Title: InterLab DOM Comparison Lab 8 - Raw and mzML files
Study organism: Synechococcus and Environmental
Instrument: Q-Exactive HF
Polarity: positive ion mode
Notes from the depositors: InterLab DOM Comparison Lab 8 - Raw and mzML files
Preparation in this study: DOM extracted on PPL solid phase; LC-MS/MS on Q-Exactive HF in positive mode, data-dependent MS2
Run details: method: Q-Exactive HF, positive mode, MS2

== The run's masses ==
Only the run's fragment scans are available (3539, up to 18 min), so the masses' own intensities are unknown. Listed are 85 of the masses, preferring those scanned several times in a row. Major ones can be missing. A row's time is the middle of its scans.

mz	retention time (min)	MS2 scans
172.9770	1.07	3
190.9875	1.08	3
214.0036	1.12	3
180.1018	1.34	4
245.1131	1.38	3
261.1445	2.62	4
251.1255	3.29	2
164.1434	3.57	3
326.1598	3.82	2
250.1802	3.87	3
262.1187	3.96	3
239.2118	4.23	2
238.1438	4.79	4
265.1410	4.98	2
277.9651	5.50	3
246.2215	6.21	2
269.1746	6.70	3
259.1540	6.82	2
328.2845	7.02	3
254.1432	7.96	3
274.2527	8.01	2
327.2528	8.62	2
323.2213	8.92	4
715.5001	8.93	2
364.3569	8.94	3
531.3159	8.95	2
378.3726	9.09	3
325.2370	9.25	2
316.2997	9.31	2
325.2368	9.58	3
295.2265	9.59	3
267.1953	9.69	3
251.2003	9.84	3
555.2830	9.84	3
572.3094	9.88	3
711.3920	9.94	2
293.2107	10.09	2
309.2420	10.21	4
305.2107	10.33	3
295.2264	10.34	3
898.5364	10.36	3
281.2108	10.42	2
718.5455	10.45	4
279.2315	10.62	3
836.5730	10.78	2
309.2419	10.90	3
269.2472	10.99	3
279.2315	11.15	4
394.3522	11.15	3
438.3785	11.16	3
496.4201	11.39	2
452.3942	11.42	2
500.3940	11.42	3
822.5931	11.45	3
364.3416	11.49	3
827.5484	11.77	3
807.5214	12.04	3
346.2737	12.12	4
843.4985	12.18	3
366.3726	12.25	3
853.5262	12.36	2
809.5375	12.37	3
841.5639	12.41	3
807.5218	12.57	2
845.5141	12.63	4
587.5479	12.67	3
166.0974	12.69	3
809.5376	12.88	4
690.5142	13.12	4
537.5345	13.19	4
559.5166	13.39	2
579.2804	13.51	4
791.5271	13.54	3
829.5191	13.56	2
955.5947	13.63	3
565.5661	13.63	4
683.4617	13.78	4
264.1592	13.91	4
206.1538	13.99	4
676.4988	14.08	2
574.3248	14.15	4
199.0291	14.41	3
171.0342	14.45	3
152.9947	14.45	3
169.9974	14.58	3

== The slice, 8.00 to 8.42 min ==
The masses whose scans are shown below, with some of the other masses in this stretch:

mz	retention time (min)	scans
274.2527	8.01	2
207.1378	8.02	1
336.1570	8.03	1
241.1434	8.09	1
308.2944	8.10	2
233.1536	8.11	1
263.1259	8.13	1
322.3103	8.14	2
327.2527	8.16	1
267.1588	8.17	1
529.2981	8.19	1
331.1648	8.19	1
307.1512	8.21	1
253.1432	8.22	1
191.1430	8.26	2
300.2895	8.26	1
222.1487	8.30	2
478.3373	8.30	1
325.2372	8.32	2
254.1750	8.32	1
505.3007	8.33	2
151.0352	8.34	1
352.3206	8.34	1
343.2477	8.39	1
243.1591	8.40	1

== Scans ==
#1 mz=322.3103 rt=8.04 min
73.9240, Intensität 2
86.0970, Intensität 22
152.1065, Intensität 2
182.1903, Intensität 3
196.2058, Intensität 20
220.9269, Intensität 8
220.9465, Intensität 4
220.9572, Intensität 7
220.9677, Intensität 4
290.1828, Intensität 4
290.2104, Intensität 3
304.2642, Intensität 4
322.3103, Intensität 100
Tentative composition C21H40NO+. This scan alone may not settle the call.
Assigned peaks: 322.3103 = C21H40NO+ (precursor) | 196.2058 = C13H26N+ | 182.1903 = C12H24N+ | 152.1065 = C9H14NO+ | 86.0970 = C5H12N+

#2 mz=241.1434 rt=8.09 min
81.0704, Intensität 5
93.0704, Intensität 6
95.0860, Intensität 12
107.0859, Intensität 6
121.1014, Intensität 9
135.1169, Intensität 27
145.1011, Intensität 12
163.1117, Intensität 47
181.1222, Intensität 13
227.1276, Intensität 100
Likely formula C13H20O4 ([M+H]+, ion C13H21O4+).
Assigned peaks: 227.1276 = C12H19O4+ (loss of CH2) | 181.1222 = C11H17O2+ (loss of C2H4O2) | 163.1117 = C11H15O+ (loss of C2H6O3) | 145.1011 = C11H13+ | 135.1169 = C10H15+ | 121.1014 = C9H13+ | 107.0859 = C8H11+ | 95.0860 = C7H11+ | 93.0704 = C7H9+ | 81.0704 = C6H9+

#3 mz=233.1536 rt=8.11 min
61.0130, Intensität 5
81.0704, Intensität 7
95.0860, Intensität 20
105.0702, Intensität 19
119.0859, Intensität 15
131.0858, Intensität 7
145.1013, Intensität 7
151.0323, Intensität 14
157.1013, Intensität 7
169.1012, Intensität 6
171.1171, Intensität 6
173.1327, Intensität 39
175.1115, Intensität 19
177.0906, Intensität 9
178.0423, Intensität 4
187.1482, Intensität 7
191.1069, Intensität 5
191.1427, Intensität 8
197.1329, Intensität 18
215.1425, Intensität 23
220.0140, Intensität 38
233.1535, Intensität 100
Composition C15H21O2+; not identified further. Likely class: Prenol lipids.
Assigned peaks: 233.1535 = C15H21O2+ (precursor) | 215.1425 = C15H19O+ (loss of H2O) | 197.1329 = C15H17+ (loss of 2 H2O) | 191.1427 = C13H19O+ (loss of C2H2O) | 191.1069 = C12H15O2+ (loss of C3H6) | 187.1482 = C14H19+ (loss of CH2O2) | 177.0906 = C11H13O2+ (loss of C4H8) | 175.1115 = C12H15O+ (loss of C3H6O) | 173.1327 = C13H17+ (loss of C2H4O2) | 171.1171 = C13H15+ (loss of C2H6O2) | 169.1012 = C13H13+ | 157.1013 = C12H13+ (loss of C3H8O2) | 145.1013 = C11H13+ (loss of C4H8O2) | 131.0858 = C10H11+ | 119.0859 = C9H11+ | 105.0702 = C8H9+ | 95.0860 = C7H11+ | 81.0704 = C6H9+
Structure candidates for C15H20O2 [M+H]+, most likely first: C=C1C(=O)OC2CC3(C)CCCC(=C)C3CC12, p=40% | not listed, p=60%

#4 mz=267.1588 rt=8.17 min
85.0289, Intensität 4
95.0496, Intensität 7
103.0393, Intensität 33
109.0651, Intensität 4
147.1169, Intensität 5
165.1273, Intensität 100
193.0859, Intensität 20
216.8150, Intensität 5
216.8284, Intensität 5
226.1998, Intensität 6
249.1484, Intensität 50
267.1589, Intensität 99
Composition C15H23O4+; not identified further.
Assigned peaks: 267.1589 = C15H23O4+ (precursor) | 249.1484 = C15H21O3+ (loss of H2O) | 193.0859 = C11H13O3+ (loss of C4H10O) | 165.1273 = C11H17O+ | 147.1169 = C11H15+ | 109.0651 = C7H9O+ | 103.0393 = C4H7O3+ | 95.0496 = C6H7O+ | 85.0289 = C4H5O2+

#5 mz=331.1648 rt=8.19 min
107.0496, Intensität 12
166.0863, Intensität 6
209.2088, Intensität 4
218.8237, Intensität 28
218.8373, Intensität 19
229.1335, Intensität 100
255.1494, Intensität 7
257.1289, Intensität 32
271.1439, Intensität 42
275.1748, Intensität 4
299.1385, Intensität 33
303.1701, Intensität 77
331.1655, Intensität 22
Likely formula C18H22N2O4 ([M+H]+, ion C18H23N2O4+).
Assigned peaks: 331.1655 = C18H23N2O4+ (precursor) | 303.1701 = C17H23N2O3+ (loss of CO) | 271.1439 = C16H19N2O2+ (loss of C2H4O2) | 257.1289 = C15H17N2O2+ (loss of C3H6O2) | 255.1494 = C16H19N2O+ (loss of C2H4O3) | 229.1335 = C14H17N2O+ | 166.0863 = C9H12NO2+ | 107.0496 = C7H7O+

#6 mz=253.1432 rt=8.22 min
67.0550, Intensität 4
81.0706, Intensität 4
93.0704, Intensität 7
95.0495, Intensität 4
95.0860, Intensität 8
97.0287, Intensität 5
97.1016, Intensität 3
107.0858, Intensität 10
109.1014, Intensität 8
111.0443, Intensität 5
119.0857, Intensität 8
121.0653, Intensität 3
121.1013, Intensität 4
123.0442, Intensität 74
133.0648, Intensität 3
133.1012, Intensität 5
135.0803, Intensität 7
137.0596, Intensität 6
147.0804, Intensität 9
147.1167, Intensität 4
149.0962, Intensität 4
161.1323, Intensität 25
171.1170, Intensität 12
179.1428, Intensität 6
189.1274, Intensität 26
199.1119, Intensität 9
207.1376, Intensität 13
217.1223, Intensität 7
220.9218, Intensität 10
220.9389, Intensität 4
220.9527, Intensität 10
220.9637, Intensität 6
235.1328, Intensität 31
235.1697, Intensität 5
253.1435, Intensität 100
Likely formula C14H20O4 ([M+H]+, ion C14H21O4+).
Assigned peaks: 253.1435 = C14H21O4+ (precursor) | 235.1328 = C14H19O3+ (loss of H2O) | 217.1223 = C14H17O2+ (loss of 2 H2O) | 207.1376 = C13H19O2+ (loss of CH2O2) | 199.1119 = C14H15O+ (loss of 3 H2O) | 189.1274 = C13H17O+ (loss of CH2O2 + H2O) | 179.1428 = C12H19O+ (loss of C2H2O3) | 171.1170 = C13H15+ | 161.1323 = C12H17+ (loss of C2H4O4) | 149.0962 = C10H13O+ | 147.1167 = C11H15+ | 147.0804 = C10H11O+ | 137.0596 = C8H9O2+ | 135.0803 = C9H11O+ | 133.1012 = C10H13+ | 133.0648 = C9H9O+ | 123.0442 = C7H7O2+ | 121.1013 = C9H13+ | 121.0653 = C8H9O+ | 119.0857 = C9H11+ | 111.0443 = C6H7O2+ | 109.1014 = C8H13+ | 107.0858 = C8H11+ | 97.1016 = C7H13+ | 97.0287 = C5H5O2+ | 95.0860 = C7H11+ | 95.0495 = C6H7O+ | 93.0704 = C7H9+ | 81.0706 = C6H9+ | 67.0550 = C5H7+

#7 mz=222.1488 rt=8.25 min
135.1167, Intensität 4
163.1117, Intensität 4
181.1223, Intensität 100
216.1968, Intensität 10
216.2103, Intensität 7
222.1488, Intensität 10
Tentative composition C13H20NO2+.
Assigned peaks: 222.1488 = C13H20NO2+ (precursor) | 181.1223 = C11H17O2+ (loss of C2H3N) | 163.1117 = C11H15O+ (loss of C2H5NO) | 135.1167 = C10H15+ (loss of C3H5NO2)

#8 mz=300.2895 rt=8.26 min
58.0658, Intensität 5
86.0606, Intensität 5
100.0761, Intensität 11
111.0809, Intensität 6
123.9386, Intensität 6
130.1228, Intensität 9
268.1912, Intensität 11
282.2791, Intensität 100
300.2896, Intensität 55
A weak lead: SPB 18:1;O2, C18H37NO2, [M+H]+.
Assigned peaks: 300.2896 = C18H38NO2+ (precursor) | 282.2791 = C18H36NO+ (loss of H2O) | 130.1228 = C7H16NO+ | 111.0809 = C7H11O+ | 100.0761 = C5H10NO+ | 86.0606 = C4H8NO+ | 58.0658 = C3H8N+

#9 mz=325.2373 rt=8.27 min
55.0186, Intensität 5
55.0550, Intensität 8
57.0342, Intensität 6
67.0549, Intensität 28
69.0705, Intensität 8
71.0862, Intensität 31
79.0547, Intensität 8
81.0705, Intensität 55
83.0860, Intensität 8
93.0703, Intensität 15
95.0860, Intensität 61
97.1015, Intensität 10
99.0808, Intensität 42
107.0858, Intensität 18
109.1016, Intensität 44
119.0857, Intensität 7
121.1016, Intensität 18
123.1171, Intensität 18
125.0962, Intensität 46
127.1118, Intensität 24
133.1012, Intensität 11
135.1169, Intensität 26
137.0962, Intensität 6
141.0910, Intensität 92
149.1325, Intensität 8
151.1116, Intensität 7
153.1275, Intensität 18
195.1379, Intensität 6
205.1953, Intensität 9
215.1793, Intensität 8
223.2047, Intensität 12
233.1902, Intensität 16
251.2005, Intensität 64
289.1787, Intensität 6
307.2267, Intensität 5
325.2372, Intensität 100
Composition C19H33O4+; not identified further.
Assigned peaks: 325.2372 = C19H33O4+ (precursor) | 307.2267 = C19H31O3+ (loss of H2O) | 251.2005 = C16H27O2+ (loss of C3H6O2) | 233.1902 = C16H25O+ (loss of C3H8O3) | 215.1793 = C16H23+ | 205.1953 = C15H25+ | 195.1379 = C12H19O2+ | 153.1275 = C10H17O+ | 151.1116 = C10H15O+ | 149.1325 = C11H17+ | 141.0910 = C8H13O2+ | 137.0962 = C9H13O+ | 135.1169 = C10H15+ | 133.1012 = C10H13+ | 127.1118 = C8H15O+ | 125.0962 = C8H13O+ | 123.1171 = C9H15+ | 121.1016 = C9H13+ | 119.0857 = C9H11+ | 109.1016 = C8H13+ | 107.0858 = C8H11+ | 99.0808 = C6H11O+ | 97.1015 = C7H13+ | 95.0860 = C7H11+ | 93.0703 = C7H9+ | 83.0860 = C6H11+ | 81.0705 = C6H9+ | 79.0547 = C6H7+ | 71.0862 = C5H11+ | 69.0705 = C5H9+ | 67.0549 = C5H7+ | 57.0342 = C3H5O+ | 55.0550 = C4H7+ | 55.0186 = C3H3O+

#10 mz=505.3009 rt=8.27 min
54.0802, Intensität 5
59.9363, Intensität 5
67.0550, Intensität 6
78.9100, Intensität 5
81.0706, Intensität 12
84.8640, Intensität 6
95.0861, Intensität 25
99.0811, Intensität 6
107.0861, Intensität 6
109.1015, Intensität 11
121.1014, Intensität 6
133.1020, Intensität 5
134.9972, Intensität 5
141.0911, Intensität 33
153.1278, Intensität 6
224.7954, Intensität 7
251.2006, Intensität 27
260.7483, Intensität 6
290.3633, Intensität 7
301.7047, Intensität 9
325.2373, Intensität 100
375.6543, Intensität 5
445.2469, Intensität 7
Tentative composition C25H45O10+. This ion alone may not settle the call.
Assigned peaks: 325.2373 = C19H33O4+ | 251.2006 = C16H27O2+ | 153.1278 = C10H17O+ | 141.0911 = C8H13O2+ | 133.1020 = C10H13+ | 121.1014 = C9H13+ | 109.1015 = C8H13+ | 107.0861 = C8H11+ | 99.0811 = C6H11O+ | 95.0861 = C7H11+ | 81.0706 = C6H9+ | 67.0550 = C5H7+

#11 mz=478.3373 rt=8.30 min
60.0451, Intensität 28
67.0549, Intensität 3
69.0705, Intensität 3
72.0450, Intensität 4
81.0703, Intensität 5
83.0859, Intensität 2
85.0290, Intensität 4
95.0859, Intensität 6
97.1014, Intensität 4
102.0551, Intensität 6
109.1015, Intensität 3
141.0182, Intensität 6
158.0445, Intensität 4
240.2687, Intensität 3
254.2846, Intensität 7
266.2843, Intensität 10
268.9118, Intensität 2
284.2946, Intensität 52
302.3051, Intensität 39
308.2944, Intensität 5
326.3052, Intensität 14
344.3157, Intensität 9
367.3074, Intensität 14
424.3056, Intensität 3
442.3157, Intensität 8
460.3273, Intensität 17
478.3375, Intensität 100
Likely formula C24H47NO8 ([M+H]+, ion C24H48NO8+).
Assigned peaks: 478.3375 = C24H48NO8+ (precursor) | 460.3273 = C24H46NO7+ (loss of H2O) | 442.3157 = C24H44NO6+ (loss of 2 H2O) | 424.3056 = C24H42NO5+ (loss of 3 H2O) | 344.3157 = C20H42NO3+ | 326.3052 = C20H40NO2+ | 308.2944 = C20H38NO+ | 302.3051 = C18H40NO2+ | 284.2946 = C18H38NO+ | 266.2843 = C18H36N+ | 254.2846 = C17H36N+ | 240.2687 = C16H34N+ | 158.0445 = C6H8NO4+ | 141.0182 = C6H5O4+ | 109.1015 = C8H13+ | 102.0551 = C4H8NO2+ | 97.1014 = C7H13+ | 95.0859 = C7H11+ | 85.0290 = C4H5O2+ | 83.0859 = C6H11+ | 81.0703 = C6H9+ | 72.0450 = C3H6NO+ | 69.0705 = C5H9+ | 67.0549 = C5H7+ | 60.0451 = C2H6NO+

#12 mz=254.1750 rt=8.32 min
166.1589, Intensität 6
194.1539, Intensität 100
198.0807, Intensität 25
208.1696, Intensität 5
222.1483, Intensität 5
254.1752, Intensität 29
Composition C14H24NO3+; not identified further.
Assigned peaks: 254.1752 = C14H24NO3+ (precursor) | 208.1696 = C13H22NO+ (loss of CH2O2) | 194.1539 = C12H20NO+ (loss of C2H4O2) | 166.1589 = C11H20N+ (loss of C3H4O3)

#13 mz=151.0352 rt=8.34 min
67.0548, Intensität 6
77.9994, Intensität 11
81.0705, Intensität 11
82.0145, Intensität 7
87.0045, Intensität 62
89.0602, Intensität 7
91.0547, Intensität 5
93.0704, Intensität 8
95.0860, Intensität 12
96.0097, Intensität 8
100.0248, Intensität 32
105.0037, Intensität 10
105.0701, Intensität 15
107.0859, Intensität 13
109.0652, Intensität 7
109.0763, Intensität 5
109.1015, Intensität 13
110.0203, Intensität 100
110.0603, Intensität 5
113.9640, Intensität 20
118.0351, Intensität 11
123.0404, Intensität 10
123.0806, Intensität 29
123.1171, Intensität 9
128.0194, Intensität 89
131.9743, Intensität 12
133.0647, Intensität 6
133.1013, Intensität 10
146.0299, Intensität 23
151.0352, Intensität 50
No annotation.

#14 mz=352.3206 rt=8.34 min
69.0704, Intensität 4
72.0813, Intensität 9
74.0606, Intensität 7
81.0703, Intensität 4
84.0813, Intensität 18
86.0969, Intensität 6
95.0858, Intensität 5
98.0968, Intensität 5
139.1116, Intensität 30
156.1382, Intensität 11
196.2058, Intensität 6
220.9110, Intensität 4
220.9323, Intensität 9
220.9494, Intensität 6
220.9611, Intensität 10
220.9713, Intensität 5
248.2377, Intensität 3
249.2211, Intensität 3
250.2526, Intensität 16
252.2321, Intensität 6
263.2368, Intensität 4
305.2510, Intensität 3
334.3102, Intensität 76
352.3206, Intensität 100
Composition C22H42NO2+; not identified further.
Assigned peaks: 352.3206 = C22H42NO2+ (precursor) | 334.3102 = C22H40NO+ (loss of H2O) | 263.2368 = C18H31O+ (loss of C4H11NO) | 252.2321 = C16H30NO+ | 250.2526 = C17H32N+ | 249.2211 = C17H29O+ | 248.2377 = C17H30N+ | 196.2058 = C13H26N+ | 156.1382 = C9H18NO+ | 139.1116 = C9H15O+ | 98.0968 = C6H12N+ | 95.0858 = C7H11+ | 86.0969 = C5H12N+ | 84.0813 = C5H10N+ | 81.0703 = C6H9+ | 74.0606 = C3H8NO+ | 72.0813 = C4H10N+ | 69.0704 = C5H9+

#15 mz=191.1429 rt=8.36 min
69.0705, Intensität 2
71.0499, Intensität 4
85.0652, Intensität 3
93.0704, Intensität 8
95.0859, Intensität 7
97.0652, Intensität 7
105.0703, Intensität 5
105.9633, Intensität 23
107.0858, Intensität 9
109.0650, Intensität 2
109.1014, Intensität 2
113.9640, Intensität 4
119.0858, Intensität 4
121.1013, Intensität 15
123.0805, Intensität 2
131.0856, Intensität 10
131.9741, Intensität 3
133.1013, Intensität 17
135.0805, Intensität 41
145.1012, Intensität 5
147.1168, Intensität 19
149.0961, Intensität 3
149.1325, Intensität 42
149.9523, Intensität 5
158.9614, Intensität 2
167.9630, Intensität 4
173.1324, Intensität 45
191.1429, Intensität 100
Composition C13H19O+; not identified further.
Assigned peaks: 191.1429 = C13H19O+ (precursor) | 173.1324 = C13H17+ (loss of H2O) | 149.1325 = C11H17+ (loss of C2H2O) | 149.0961 = C10H13O+ (loss of C3H6) | 147.1168 = C11H15+ (loss of C2H4O) | 145.1012 = C11H13+ (loss of C2H6O) | 135.0805 = C9H11O+ (loss of C4H8) | 133.1013 = C10H13+ (loss of C3H6O) | 131.0856 = C10H11+ (loss of C3H8O) | 123.0805 = C8H11O+ (loss of C5H8) | 121.1013 = C9H13+ (loss of C4H6O) | 119.0858 = C9H11+ (loss of C4H8O) | 109.1014 = C8H13+ (loss of C5H6O) | 109.0650 = C7H9O+ (loss of C6H10) | 107.0858 = C8H11+ (loss of C5H8O) | 105.0703 = C8H9+ (loss of C5H10O) | 97.0652 = C6H9O+ (loss of C7H10) | 95.0859 = C7H11+ (loss of C6H8O) | 93.0704 = C7H9+ (loss of C6H10O) | 85.0652 = C5H9O+ | 71.0499 = C4H7O+ | 69.0705 = C5H9+
Structure candidates, most likely first: 4-(2,6,6-trimethylcyclohex-2-en-1-ylidene)but-3-en-2-one, CC(=O)C=C=C1C(C)=CCCC1(C)C as [M+H]+, p=13% | hydroxy-beta-ionone, CC(=O)C=CC1=C(C)CC(O)CC1(C)C as [M+H-H2O]+, p=6% | not listed, p=81%

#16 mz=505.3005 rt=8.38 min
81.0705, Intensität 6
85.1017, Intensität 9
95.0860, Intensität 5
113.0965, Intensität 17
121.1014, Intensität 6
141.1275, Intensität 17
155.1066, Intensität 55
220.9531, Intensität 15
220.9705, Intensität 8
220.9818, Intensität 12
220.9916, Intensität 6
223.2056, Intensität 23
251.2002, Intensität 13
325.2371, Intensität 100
Composition C25H45O10+; not identified further. This ion alone may not settle the call.
Assigned peaks: 325.2371 = C19H33O4+ | 251.2002 = C16H27O2+ | 223.2056 = C15H27O+ | 155.1066 = C9H15O2+ | 141.1275 = C9H17O+ | 121.1014 = C9H13+ | 113.0965 = C7H13O+ | 95.0860 = C7H11+ | 85.1017 = C6H13+ | 81.0705 = C6H9+

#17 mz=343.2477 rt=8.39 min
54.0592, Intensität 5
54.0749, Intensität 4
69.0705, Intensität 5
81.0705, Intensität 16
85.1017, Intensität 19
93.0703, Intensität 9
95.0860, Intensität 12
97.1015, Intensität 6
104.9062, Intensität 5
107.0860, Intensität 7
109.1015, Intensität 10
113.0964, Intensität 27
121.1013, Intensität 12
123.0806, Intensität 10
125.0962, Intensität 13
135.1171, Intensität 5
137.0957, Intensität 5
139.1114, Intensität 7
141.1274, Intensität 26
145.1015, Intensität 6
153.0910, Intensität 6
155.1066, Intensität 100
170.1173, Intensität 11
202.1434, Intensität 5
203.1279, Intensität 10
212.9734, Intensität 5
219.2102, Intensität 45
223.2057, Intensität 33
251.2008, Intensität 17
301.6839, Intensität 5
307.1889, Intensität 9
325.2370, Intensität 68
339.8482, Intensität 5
A weak lead: MG 16:2;O, C19H34O5, [M+H]+.
Assigned peaks: 325.2370 = C19H33O4+ (loss of H2O) | 251.2008 = C16H27O2+ (loss of C3H8O3) | 223.2057 = C15H27O+ | 203.1279 = C10H19O4+ | 155.1066 = C9H15O2+ | 153.0910 = C9H13O2+ | 145.1015 = C11H13+ | 141.1274 = C9H17O+ | 139.1114 = C9H15O+ | 137.0957 = C9H13O+ | 135.1171 = C10H15+ | 125.0962 = C8H13O+ | 123.0806 = C8H11O+ | 121.1013 = C9H13+ | 113.0964 = C7H13O+ | 109.1015 = C8H13+ | 107.0860 = C8H11+ | 97.1015 = C7H13+ | 95.0860 = C7H11+ | 93.0703 = C7H9+ | 85.1017 = C6H13+ | 81.0705 = C6H9+ | 69.0705 = C5H9+

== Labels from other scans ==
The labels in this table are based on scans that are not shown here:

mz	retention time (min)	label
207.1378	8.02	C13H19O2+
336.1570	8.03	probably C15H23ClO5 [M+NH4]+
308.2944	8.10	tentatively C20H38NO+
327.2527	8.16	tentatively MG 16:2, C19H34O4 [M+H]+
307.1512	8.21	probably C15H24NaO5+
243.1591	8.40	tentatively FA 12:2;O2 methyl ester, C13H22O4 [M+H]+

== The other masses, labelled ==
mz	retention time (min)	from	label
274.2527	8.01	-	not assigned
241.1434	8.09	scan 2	probably C13H20O4 [M+H]+
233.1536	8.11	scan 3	C15H21O2+
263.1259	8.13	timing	probably [M+Na]+ of the molecule that gives 241.1434 (C13H20O4)
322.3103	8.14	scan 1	tentatively C21H40NO+
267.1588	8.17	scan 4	C15H23O4+
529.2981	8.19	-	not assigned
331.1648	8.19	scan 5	probably C18H22N2O4 [M+H]+
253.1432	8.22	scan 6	probably C14H20O4 [M+H]+
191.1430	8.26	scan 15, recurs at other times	C13H19O+ (perhaps background, or a peak's tail)
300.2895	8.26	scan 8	tentatively SPB 18:1;O2, C18H37NO2 [M+H]+
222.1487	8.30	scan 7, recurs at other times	tentatively C13H20NO2+ (perhaps background, or a peak's tail)
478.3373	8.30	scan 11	probably C24H47NO8 [M+H]+
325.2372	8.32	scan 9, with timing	probably [M+H-H2O]+ of the molecule that gives 343.2477 (tentatively MG 16:2;O)
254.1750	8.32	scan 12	C14H24NO3+
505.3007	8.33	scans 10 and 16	tentatively C25H45O10+
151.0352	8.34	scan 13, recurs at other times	not assigned (perhaps background, or a peak's tail)
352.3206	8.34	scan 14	C22H42NO2+
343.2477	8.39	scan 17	tentatively MG 16:2;O, C19H34O5 [M+H]+

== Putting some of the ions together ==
- At 8.09 min, 2 masses probably come from one molecule, C13H20O4: 241.1434 [M+H]+ and 263.1259 [M+Na]+.
- At 8.39 min, 2 masses probably come from one molecule, tentatively MG 16:2;O (C19H34O5): 343.2477 [M+H]+ and 325.2372 [M+H-H2O]+.